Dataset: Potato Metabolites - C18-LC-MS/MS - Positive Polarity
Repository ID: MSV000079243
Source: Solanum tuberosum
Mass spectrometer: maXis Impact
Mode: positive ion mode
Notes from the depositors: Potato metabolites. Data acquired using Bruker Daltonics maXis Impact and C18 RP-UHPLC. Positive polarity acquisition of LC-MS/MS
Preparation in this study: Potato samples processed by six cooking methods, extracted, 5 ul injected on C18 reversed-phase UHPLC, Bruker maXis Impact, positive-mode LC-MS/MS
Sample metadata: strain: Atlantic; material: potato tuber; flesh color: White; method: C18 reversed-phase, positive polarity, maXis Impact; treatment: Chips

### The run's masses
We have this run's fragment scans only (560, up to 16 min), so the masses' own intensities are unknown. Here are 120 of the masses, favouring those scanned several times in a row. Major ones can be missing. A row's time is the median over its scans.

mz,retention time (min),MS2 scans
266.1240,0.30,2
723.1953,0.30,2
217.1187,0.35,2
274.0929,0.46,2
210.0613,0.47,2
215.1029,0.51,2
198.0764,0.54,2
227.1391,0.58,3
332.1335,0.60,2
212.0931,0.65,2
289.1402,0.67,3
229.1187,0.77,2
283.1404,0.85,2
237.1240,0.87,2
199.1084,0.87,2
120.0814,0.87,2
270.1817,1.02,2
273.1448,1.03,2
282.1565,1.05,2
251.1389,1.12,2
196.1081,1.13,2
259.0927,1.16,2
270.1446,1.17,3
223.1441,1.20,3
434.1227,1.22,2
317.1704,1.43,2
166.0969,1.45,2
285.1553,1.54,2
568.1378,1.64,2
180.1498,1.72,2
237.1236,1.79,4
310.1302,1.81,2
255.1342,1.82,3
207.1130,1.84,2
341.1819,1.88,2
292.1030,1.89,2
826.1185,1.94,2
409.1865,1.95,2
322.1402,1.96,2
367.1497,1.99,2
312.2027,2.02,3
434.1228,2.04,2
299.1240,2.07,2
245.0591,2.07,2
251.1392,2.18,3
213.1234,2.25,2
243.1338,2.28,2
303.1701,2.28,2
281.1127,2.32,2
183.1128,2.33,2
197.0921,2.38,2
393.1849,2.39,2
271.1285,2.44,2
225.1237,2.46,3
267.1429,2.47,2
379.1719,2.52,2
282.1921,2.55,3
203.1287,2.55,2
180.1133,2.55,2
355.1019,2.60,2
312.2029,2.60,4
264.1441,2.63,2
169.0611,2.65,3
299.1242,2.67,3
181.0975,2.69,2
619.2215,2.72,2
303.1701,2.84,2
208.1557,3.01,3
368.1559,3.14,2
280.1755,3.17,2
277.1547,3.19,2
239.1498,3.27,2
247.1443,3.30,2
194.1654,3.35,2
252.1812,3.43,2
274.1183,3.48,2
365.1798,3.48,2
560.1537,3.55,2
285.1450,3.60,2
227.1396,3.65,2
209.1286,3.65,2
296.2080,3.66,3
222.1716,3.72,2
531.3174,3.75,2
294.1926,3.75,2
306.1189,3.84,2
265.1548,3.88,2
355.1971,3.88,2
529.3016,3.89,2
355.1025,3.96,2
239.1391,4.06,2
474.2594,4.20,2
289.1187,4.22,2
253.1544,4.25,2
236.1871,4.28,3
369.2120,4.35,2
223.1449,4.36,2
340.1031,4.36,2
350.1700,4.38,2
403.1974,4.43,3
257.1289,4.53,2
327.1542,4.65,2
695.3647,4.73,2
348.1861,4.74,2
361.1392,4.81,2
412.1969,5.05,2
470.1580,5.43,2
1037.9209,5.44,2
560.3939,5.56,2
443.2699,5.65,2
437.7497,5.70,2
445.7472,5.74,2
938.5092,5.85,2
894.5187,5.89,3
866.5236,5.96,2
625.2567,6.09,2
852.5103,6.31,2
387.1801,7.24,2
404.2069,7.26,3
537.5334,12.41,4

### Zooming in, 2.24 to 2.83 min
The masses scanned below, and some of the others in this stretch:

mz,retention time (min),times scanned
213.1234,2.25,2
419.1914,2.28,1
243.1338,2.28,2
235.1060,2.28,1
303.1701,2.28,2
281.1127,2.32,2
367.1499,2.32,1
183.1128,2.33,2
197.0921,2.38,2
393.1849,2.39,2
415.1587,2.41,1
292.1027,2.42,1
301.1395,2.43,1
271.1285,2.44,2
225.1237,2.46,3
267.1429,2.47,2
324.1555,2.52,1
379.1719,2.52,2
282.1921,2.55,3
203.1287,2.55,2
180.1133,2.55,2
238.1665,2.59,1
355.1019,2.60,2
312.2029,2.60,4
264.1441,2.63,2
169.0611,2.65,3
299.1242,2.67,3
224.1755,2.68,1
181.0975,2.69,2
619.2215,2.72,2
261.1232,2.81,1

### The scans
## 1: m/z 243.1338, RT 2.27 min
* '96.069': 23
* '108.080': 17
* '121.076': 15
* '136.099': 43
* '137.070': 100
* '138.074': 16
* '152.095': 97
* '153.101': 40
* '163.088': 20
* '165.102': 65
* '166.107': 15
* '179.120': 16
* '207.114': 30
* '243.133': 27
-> C11H19N2O4+; most likely C11H18N2O4 as [M+H]+. No structure assigned. (p = 0.96). Class: Diazines.
Peaks: 108.080: C7H10N+ | 121.076: C7H9N2+ | 136.099: C8H12N2+• | 137.070: C7H9N2O+ | 152.095: C8H12N2O+• | 153.101: C8H13N2O+ | 165.102: C9H13N2O+ | 207.114: C11H15N2O2+ | 243.133: C11H19N2O4+ precursor

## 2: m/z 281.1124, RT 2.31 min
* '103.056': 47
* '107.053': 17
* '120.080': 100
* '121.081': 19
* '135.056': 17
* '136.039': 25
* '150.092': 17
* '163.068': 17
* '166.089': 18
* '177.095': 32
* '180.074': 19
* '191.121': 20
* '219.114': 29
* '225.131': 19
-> Tentative composition C13H17N2O5+. A better scan would help confirm this.

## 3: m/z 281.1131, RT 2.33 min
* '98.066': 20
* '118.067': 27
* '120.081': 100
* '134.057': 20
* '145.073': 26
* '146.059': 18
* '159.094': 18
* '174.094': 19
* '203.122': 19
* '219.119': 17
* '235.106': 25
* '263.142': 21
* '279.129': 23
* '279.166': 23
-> C13H17N2O5+; most likely C13H16N2O5 as [M+H]+. No structure assigned.

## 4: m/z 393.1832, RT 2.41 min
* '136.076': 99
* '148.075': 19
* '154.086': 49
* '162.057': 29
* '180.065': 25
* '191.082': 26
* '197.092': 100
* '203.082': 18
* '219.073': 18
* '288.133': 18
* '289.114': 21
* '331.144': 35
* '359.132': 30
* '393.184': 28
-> Not annotated.

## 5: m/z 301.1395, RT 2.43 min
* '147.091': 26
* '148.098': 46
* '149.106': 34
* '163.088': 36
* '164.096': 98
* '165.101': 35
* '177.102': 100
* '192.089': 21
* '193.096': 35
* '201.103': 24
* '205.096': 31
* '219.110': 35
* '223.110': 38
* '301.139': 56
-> Tentative composition C13H21N2O6+. A better scan would help confirm this. (p = 0.80).
Peaks: 147.091: C9H11N2+ | 149.106: C9H13N2+ | 163.088: C9H11N2O+ | 177.102: C10H13N2O+ | 192.089: C10H12N2O2+• | 193.096: C10H13N2O2+ | 201.103: C12H13N2O+ | 205.096: C11H13N2O2+ | 301.139: C13H21N2O6+ precursor

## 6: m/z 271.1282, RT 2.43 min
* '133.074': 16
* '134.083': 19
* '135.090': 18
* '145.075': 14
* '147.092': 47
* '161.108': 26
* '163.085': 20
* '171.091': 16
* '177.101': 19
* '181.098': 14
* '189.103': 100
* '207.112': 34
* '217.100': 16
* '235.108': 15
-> C12H19N2O5+; most likely C12H18N2O5 as [M+H]+. No structure assigned. (p = 0.97).
Peaks: 134.083: C8H10N2+• | 145.075: C9H9N2+ | 147.092: C9H11N2+ | 161.108: C10H13N2+ | 163.085: C9H11N2O+ | 171.091: C11H11N2+ | 177.101: C10H13N2O+ | 181.098: C9H13N2O2+ | 189.103: C11H13N2O+ | 207.112: C11H15N2O2+ | 235.108: C12H15N2O3+

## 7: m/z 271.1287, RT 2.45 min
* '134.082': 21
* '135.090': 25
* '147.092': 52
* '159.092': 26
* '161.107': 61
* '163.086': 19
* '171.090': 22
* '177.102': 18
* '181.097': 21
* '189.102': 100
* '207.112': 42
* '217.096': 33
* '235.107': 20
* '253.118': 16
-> C12H19N2O5+; most likely C12H18N2O5 as [M+H]+. No structure assigned. (p = 0.98).
Peaks: 134.082: C5H12NO3+ | 147.092: C9H11N2+ | 159.092: C10H11N2+ | 161.107: C10H13N2+ | 163.086: C9H11N2O+ | 177.102: C10H13N2O+ | 181.097: C9H13N2O2+ | 189.102: C11H13N2O+ | 207.112: C11H15N2O2+ | 217.096: C12H13N2O2+ | 235.107: C12H15N2O3+ | 253.118: C12H17N2O4+

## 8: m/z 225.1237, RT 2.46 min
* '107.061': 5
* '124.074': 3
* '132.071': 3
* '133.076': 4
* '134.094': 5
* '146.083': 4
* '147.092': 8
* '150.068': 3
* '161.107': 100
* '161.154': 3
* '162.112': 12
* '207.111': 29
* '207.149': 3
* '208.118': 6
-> C11H17N2O3+; most likely C11H16N2O3 as [M+H]+. No structure assigned. (p = 0.94).
Peaks: 107.061: C6H7N2+ | 133.076: C8H9N2+ | 147.092: C9H11N2+ | 161.107: C10H13N2+ | 207.111: C11H15N2O2+

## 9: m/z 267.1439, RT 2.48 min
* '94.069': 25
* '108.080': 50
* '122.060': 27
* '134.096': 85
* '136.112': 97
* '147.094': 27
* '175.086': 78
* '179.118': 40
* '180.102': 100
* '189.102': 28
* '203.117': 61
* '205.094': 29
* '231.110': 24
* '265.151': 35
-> Tentative composition C12H19N4O3+. A better scan would help confirm this. (p = 0.55).
Peaks: 108.080: C7H10N+ | 122.060: C7H8NO+ | 134.096: C9H12N+ | 136.112: C9H14N+ | 175.086: C10H11N2O+ | 179.118: C10H15N2O+ | 180.102: C10H14NO2+ | 189.102: C11H13N2O+

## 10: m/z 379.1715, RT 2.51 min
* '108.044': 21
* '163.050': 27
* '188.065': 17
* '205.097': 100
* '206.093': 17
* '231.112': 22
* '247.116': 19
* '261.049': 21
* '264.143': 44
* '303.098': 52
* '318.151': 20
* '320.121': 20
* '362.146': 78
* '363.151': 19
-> C16H23N6O5+; most likely C16H22N6O5 as [M+H]+. No structure assigned. (p = 0.77).
Peaks: 108.044: C6H6NO+ | 163.050: C8H7N2O2+ | 205.097: C11H13N2O2+ | 206.093: C10H12N3O2+ | 231.112: C13H15N2O2+ | 247.116: C7H15N6O4+ | 320.121: C13H16N6O4+• | 362.146: C16H20N5O5+

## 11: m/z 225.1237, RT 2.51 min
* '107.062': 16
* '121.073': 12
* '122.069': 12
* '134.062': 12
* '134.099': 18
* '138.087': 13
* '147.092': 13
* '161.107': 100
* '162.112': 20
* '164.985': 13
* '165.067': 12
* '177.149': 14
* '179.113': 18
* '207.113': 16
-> C11H17N2O3+; most likely C11H16N2O3 as [M+H]+. No structure assigned.

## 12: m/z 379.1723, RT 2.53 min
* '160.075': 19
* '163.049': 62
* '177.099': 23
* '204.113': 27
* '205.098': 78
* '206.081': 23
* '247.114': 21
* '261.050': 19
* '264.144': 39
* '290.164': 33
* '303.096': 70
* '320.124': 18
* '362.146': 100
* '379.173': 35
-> C16H23N6O5+; most likely C16H22N6O5 as [M+H]+. No structure assigned. (p = 0.79).
Peaks: 160.075: C10H10NO+ | 204.113: C11H14N3O+ | 205.098: C11H13N2O2+ | 206.081: C11H12NO3+ | 247.114: C7H15N6O4+ | 261.050: C12H9N2O5+ | 264.144: C12H18N5O2+ | 320.124: C15H18N3O5+ | 362.146: C16H20N5O5+ | 379.173: C16H23N6O5+ precursor

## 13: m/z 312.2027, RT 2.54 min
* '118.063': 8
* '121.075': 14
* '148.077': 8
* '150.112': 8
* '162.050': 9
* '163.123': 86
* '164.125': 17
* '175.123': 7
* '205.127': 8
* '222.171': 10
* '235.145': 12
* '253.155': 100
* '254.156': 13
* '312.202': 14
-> Low-mass fragments fit 150.112 C6H16NO3+.

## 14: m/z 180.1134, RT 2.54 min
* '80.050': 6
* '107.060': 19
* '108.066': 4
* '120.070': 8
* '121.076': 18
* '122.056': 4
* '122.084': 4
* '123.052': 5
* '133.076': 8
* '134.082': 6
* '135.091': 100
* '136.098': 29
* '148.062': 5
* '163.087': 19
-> C9H14N3O+; most likely C9H13N3O as [M+H]+. No structure assigned. (p = 0.81). Class: Diazines.
Peaks: 80.050: C5H6N+ | 107.060: C6H7N2+ | 121.076: C7H9N2+ | 133.076: C8H9N2+ | 135.091: C8H11N2+ | 163.087: C9H11N2O+

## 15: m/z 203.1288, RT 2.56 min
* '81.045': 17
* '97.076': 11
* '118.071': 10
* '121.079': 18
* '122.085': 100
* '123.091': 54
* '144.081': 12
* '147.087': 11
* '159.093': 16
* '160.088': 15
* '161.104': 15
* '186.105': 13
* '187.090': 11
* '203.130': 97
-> Tentative composition C11H15N4+. (p = 0.57).
Peaks: 81.045: C4H5N2+ | 97.076: C5H9N2+ | 122.085: C7H10N2+• | 123.091: C7H11N2+ | 144.081: C10H10N+ | 203.130: C11H15N4+ precursor

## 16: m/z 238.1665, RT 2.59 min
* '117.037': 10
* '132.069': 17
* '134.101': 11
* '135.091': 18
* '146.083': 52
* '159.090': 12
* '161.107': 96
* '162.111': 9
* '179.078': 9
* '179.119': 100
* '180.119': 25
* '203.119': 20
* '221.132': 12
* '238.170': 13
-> [M+H]+ of C11H19N5O, probably Argvalin, CC(C)c1ncc(CCCN=C(N)N)[nH]c1=O. (p = 0.71).
Peaks: 132.069: C8H8N2+• | 135.091: C8H11N2+ | 146.083: C9H10N2+• | 161.107: C10H13N2+ | 179.119: C10H15N2O+ (piece *CCCc1cnc(C(C)C)c(=O)[nH]1)
Possible structures for C11H19N5O [M+H]+ (probability): Argvalin, CC(C)c1ncc(CCCN=C(N)N)[nH]c1=O 71% | something else 29%

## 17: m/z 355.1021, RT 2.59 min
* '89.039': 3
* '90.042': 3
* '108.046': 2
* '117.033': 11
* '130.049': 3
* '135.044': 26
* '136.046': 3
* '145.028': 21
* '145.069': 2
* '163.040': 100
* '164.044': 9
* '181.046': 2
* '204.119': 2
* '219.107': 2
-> [M+H]+ of C16H18O9, probably Chlorogenic Acid, O=C(C=Cc1ccc(O)c(O)c1)OC1CC(O)(C(=O)O)CC(O)C1O. (p = 0.84). Class: Cinnamic acids and derivatives.
Peaks: 117.033: C8H5O+ | 135.044: C8H7O2+ (piece *C=Cc1ccc(O)c(O)c1) | 145.028: C9H5O2+ | 163.040: C9H7O3+ caffeoyl acylium
Possible structures for C16H18O9 [M+H]+ (probability): Chlorogenic Acid, O=C(C=Cc1ccc(O)c(O)c1)OC1CC(O)(C(=O)O)CC(O)C1O 84% | Cryptochlorogenic acid, O=C(C=Cc1ccc(O)c(O)c1)OC1C(O)CC(O)(C(=O)O)CC1O 4% | something else 12%

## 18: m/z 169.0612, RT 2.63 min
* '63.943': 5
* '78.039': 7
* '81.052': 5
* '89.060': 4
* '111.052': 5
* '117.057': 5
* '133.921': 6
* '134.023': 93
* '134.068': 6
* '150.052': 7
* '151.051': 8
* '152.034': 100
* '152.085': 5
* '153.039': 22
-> Composition C7H9N2O3+; not identified further. A better scan would help confirm this. (p = 0.94).
Peaks: 134.023: C7H4NO2+ | 151.051: C7H7N2O2+ | 152.034: C7H6NO3+
Possible structures for C7H8N2O3 [M+H]+ (probability): 3-hydrazinyl-4-hydroxybenzoic acid, NNc1cc(C(=O)O)ccc1O 13% | 5-hydrazinyl-2-hydroxybenzoic acid, NNc1ccc(O)c(C(=O)O)c1 4% | NNc1c(O)cccc1C(=O)O (in silico) 3% | 3-hydrazinyl-2-hydroxybenzoic acid, NNc1cccc(C(=O)O)c1O 3% | something else 77%

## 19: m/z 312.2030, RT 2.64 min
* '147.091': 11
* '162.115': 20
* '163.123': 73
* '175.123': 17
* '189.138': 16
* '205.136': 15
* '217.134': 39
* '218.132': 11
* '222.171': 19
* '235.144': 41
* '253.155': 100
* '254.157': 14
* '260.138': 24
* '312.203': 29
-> Tentative composition C14H26N5O3+. (p = 0.59).
Peaks: 147.091: C9H11N2+ | 162.115: C10H14N2+• | 163.123: C10H15N2+ | 175.123: C11H15N2+ | 189.138: C12H17N2+ | 217.134: C13H17N2O+ | 222.171: C11H20N5+ | 235.144: C13H19N2O2+ | 253.155: C13H21N2O3+ | 312.203: C14H26N5O3+ precursor

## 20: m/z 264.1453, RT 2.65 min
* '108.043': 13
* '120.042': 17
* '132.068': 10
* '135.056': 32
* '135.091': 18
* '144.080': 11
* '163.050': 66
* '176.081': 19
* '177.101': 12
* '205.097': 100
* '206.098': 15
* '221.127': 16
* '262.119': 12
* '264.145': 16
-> Tentative composition C12H18N5O2+. (p = 0.66).
Peaks: 120.042: C5H4N4+• | 132.068: C8H8N2+• | 135.056: C7H7N2O+ | 135.091: C8H11N2+ | 144.080: C10H10N+ | 163.050: C8H7N2O2+ | 176.081: C9H10N3O+ | 177.101: C8H11N5+• | 205.097: C11H13N2O2+ | 264.145: C12H18N5O2+ precursor

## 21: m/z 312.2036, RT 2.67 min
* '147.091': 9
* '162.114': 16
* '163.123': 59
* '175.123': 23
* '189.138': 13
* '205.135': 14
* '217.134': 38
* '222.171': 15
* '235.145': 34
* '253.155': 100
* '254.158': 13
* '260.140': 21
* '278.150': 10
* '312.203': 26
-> Tentative composition C14H26N5O3+. (p = 0.59).
Peaks: 147.091: C9H11N2+ | 162.114: C10H14N2+• | 163.123: C10H15N2+ | 175.123: C11H15N2+ | 189.138: C12H17N2+ | 217.134: C13H17N2O+ | 222.171: C11H20N5+ | 235.145: C13H19N2O2+ | 253.155: C13H21N2O3+ | 312.203: C14H26N5O3+ precursor

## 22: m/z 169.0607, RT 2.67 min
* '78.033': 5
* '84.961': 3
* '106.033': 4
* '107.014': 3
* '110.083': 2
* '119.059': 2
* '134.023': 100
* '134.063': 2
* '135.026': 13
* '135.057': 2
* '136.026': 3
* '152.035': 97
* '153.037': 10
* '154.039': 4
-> Tentative composition C7H9N2O3+. The call may need more than this one scan. (p = 0.70).
Peaks: 78.033: C5H4N+ | 134.023: C7H4NO2+ | 152.035: C7H6NO3+
Possible structures (probability): NNc1c(O)cccc1C(=O)O as [M+H]+ (in silico) 5% | 5-hydrazinyl-2-hydroxybenzoic acid, NNc1ccc(O)c(C(=O)O)c1 as [M+H]+ 5% | 3-hydrazinyl-2-hydroxybenzoic acid, NNc1cccc(C(=O)O)c1O as [M+H]+ 5% | 3-hydrazinyl-4-hydroxybenzoic acid, NNc1cc(C(=O)O)ccc1O as [M+H]+ 4% | 2-Nitrosobenzoic acid, O=Nc1ccccc1C(=O)O as [M+NH4]+ 4% | something else 77%

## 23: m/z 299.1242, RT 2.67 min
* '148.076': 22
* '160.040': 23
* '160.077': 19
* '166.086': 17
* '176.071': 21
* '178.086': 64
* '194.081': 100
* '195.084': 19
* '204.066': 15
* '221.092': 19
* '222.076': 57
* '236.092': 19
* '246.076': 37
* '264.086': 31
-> Tentative composition C13H19N2O6+. (p = 0.81).
Peaks: 148.076: C9H10NO+ | 160.040: C9H6NO2+ | 160.077: C10H10NO+ | 166.086: C9H12NO2+ | 176.071: C10H10NO2+ | 178.086: C10H12NO2+ | 194.081: C10H12NO3+ | 204.066: C11H10NO3+ | 221.092: C11H13N2O3+ | 222.076: C11H12NO4+ | 236.092: C12H14NO4+ | 246.076: C13H12NO4+ | 264.086: C13H14NO5+

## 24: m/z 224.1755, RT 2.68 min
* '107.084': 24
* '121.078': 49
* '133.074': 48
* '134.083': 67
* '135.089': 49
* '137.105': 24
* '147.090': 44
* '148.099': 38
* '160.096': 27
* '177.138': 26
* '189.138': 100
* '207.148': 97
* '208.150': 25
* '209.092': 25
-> Tentative composition C12H22N3O+. Some main peaks are unassigned, so the spectrum may be mixed.

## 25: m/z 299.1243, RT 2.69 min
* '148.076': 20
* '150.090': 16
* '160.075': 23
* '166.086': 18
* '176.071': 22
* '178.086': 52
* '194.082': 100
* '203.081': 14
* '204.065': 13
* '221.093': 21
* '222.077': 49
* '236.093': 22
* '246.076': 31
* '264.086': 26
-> Tentative composition C13H19N2O6+. (p = 0.81).
Peaks: 148.076: C9H10NO+ | 160.075: C10H10NO+ | 166.086: C9H12NO2+ | 176.071: C10H10NO2+ | 178.086: C10H12NO2+ | 194.082: C10H12NO3+ | 203.081: C11H11N2O2+ | 204.065: C11H10NO3+ | 221.093: C11H13N2O3+ | 222.077: C11H12NO4+ | 236.093: C12H14NO4+ | 246.076: C13H12NO4+ | 264.086: C13H14NO5+

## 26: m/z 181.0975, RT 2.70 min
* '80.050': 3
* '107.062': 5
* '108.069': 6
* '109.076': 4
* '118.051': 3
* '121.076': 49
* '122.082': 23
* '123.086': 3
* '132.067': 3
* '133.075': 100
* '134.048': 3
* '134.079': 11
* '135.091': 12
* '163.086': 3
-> Composition C9H13N2O2+; not identified further. (p = 1.00).
Peaks: 109.076: C6H9N2+ | 121.076: C7H9N2+ | 133.075: C8H9N2+ | 135.091: C8H11N2+

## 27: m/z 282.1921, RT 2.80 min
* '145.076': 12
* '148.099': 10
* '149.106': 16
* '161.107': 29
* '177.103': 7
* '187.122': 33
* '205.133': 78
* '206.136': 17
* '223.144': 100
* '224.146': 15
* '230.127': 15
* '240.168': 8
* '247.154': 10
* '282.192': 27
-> Tentative composition C13H24N5O2+. (p = 0.65).
Peaks: 145.076: C9H9N2+ | 148.099: C9H12N2+• | 149.106: C9H13N2+ | 161.107: C10H13N2+ | 177.103: C10H13N2O+ | 187.122: C12H15N2+ | 205.133: C12H17N2O+ | 223.144: C12H19N2O2+ | 247.154: C13H19N4O+ | 282.192: C13H24N5O2+ precursor

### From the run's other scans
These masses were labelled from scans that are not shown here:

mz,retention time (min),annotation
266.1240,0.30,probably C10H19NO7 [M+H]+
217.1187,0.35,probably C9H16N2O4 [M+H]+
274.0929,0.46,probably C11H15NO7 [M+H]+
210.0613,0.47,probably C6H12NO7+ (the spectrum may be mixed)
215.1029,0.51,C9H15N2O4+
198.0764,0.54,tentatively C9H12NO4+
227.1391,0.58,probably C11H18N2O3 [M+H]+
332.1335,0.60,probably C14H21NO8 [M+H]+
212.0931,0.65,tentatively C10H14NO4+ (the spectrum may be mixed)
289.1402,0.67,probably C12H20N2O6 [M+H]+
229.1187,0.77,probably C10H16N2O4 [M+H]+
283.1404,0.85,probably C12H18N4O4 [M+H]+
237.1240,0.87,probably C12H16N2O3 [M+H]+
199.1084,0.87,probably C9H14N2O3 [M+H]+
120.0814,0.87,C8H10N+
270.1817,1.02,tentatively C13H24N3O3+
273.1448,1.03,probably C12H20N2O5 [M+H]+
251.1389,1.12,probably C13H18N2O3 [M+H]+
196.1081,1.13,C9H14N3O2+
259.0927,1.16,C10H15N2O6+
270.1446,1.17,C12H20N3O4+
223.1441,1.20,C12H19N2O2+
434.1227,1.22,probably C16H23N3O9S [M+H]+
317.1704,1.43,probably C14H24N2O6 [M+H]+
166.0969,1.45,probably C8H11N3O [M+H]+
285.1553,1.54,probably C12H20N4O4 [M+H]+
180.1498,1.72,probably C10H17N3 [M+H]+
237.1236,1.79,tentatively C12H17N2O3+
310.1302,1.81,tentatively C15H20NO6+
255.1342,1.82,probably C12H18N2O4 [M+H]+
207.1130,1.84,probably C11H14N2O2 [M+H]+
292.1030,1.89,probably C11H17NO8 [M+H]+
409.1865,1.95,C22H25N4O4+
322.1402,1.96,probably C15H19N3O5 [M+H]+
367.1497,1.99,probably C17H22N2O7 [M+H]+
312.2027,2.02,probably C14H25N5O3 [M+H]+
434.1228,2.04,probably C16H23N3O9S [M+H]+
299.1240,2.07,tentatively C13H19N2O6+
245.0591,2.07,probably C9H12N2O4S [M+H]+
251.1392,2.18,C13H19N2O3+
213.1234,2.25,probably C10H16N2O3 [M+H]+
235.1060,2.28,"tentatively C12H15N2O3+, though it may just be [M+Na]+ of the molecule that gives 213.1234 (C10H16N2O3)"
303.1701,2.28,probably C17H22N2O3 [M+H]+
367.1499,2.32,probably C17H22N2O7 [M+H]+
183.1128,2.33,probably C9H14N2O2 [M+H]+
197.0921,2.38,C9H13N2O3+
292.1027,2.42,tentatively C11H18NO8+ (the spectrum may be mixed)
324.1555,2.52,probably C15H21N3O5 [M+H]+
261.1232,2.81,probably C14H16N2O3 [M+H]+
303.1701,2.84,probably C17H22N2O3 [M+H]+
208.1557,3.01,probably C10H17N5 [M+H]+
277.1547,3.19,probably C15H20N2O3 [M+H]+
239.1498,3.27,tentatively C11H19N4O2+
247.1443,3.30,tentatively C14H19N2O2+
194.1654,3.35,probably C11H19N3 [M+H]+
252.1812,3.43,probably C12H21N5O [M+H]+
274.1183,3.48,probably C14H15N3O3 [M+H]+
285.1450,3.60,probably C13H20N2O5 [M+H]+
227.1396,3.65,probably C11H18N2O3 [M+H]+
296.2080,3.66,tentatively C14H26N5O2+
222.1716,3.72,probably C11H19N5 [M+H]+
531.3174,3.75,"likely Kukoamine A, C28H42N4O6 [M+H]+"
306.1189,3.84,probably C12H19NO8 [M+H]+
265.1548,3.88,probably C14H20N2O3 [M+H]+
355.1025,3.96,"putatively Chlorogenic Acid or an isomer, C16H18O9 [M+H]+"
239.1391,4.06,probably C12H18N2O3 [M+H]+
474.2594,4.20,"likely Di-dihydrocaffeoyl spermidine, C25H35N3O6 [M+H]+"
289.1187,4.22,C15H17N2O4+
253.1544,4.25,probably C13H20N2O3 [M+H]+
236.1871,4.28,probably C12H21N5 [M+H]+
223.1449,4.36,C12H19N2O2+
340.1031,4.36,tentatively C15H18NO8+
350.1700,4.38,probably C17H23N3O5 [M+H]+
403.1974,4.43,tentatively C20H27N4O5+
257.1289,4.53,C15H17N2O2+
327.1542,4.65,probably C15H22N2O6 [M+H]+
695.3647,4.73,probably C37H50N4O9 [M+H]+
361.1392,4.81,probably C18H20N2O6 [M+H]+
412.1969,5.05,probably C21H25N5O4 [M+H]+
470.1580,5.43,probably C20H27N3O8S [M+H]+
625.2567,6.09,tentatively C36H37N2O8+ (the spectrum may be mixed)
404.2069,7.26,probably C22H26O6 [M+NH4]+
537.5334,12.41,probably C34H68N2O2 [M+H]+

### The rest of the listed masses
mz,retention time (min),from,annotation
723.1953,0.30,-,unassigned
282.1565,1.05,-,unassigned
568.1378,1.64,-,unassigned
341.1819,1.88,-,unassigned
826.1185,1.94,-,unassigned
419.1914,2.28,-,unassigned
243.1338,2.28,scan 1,probably C11H18N2O4 [M+H]+
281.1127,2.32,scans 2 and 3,probably C13H16N2O5 [M+H]+
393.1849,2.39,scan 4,unassigned
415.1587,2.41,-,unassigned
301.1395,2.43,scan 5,tentatively C13H21N2O6+
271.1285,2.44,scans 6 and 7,probably C12H18N2O5 [M+H]+
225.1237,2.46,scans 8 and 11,probably C11H16N2O3 [M+H]+
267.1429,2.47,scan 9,tentatively C12H19N4O3+
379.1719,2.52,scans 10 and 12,probably C16H22N6O5 [M+H]+
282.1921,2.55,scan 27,tentatively C13H24N5O2+
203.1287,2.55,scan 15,tentatively C11H15N4+
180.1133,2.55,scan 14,probably C9H13N3O [M+H]+
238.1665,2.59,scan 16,"likely Argvalin, C11H19N5O [M+H]+"
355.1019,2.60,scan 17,"likely Chlorogenic Acid, C16H18O9 [M+H]+"
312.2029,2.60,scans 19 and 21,tentatively C14H26N5O3+
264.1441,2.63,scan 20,tentatively C12H18N5O2+
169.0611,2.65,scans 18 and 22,probably C7H9N2O3+
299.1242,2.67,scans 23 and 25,tentatively C13H19N2O6+
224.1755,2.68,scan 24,tentatively C12H22N3O+ (the spectrum may be mixed)
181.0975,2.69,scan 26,C9H13N2O2+
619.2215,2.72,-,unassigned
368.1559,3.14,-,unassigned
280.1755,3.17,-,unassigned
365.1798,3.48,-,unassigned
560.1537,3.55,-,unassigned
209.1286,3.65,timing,probably [M+H-H2O]+ of the molecule that gives 227.1396 (C11H18N2O3)
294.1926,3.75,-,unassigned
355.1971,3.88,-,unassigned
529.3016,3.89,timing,probably [2M+H]+ of the molecule that gives 265.1548 (C14H20N2O3)
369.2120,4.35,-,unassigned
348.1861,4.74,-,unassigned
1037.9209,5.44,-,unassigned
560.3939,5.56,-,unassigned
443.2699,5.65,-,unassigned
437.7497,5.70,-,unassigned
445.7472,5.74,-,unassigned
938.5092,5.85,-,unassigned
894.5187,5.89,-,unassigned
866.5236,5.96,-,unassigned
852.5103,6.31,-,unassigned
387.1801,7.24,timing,probably [M+H]+ of the molecule that gives 404.2069 (C22H26O6)

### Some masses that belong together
- At 3.65 min, 2 masses probably come from one molecule, C11H18N2O3: 227.1396 [M+H]+ and 209.1286 [M+H-H2O]+.
- At 3.88 min, 2 masses probably come from one molecule, C14H20N2O3: 265.1548 [M+H]+ and 529.3016 [2M+H]+.
- At 7.26 min, 2 masses probably come from one molecule, C22H26O6: 404.2069 [M+NH4]+ and 387.1801 [M+H]+.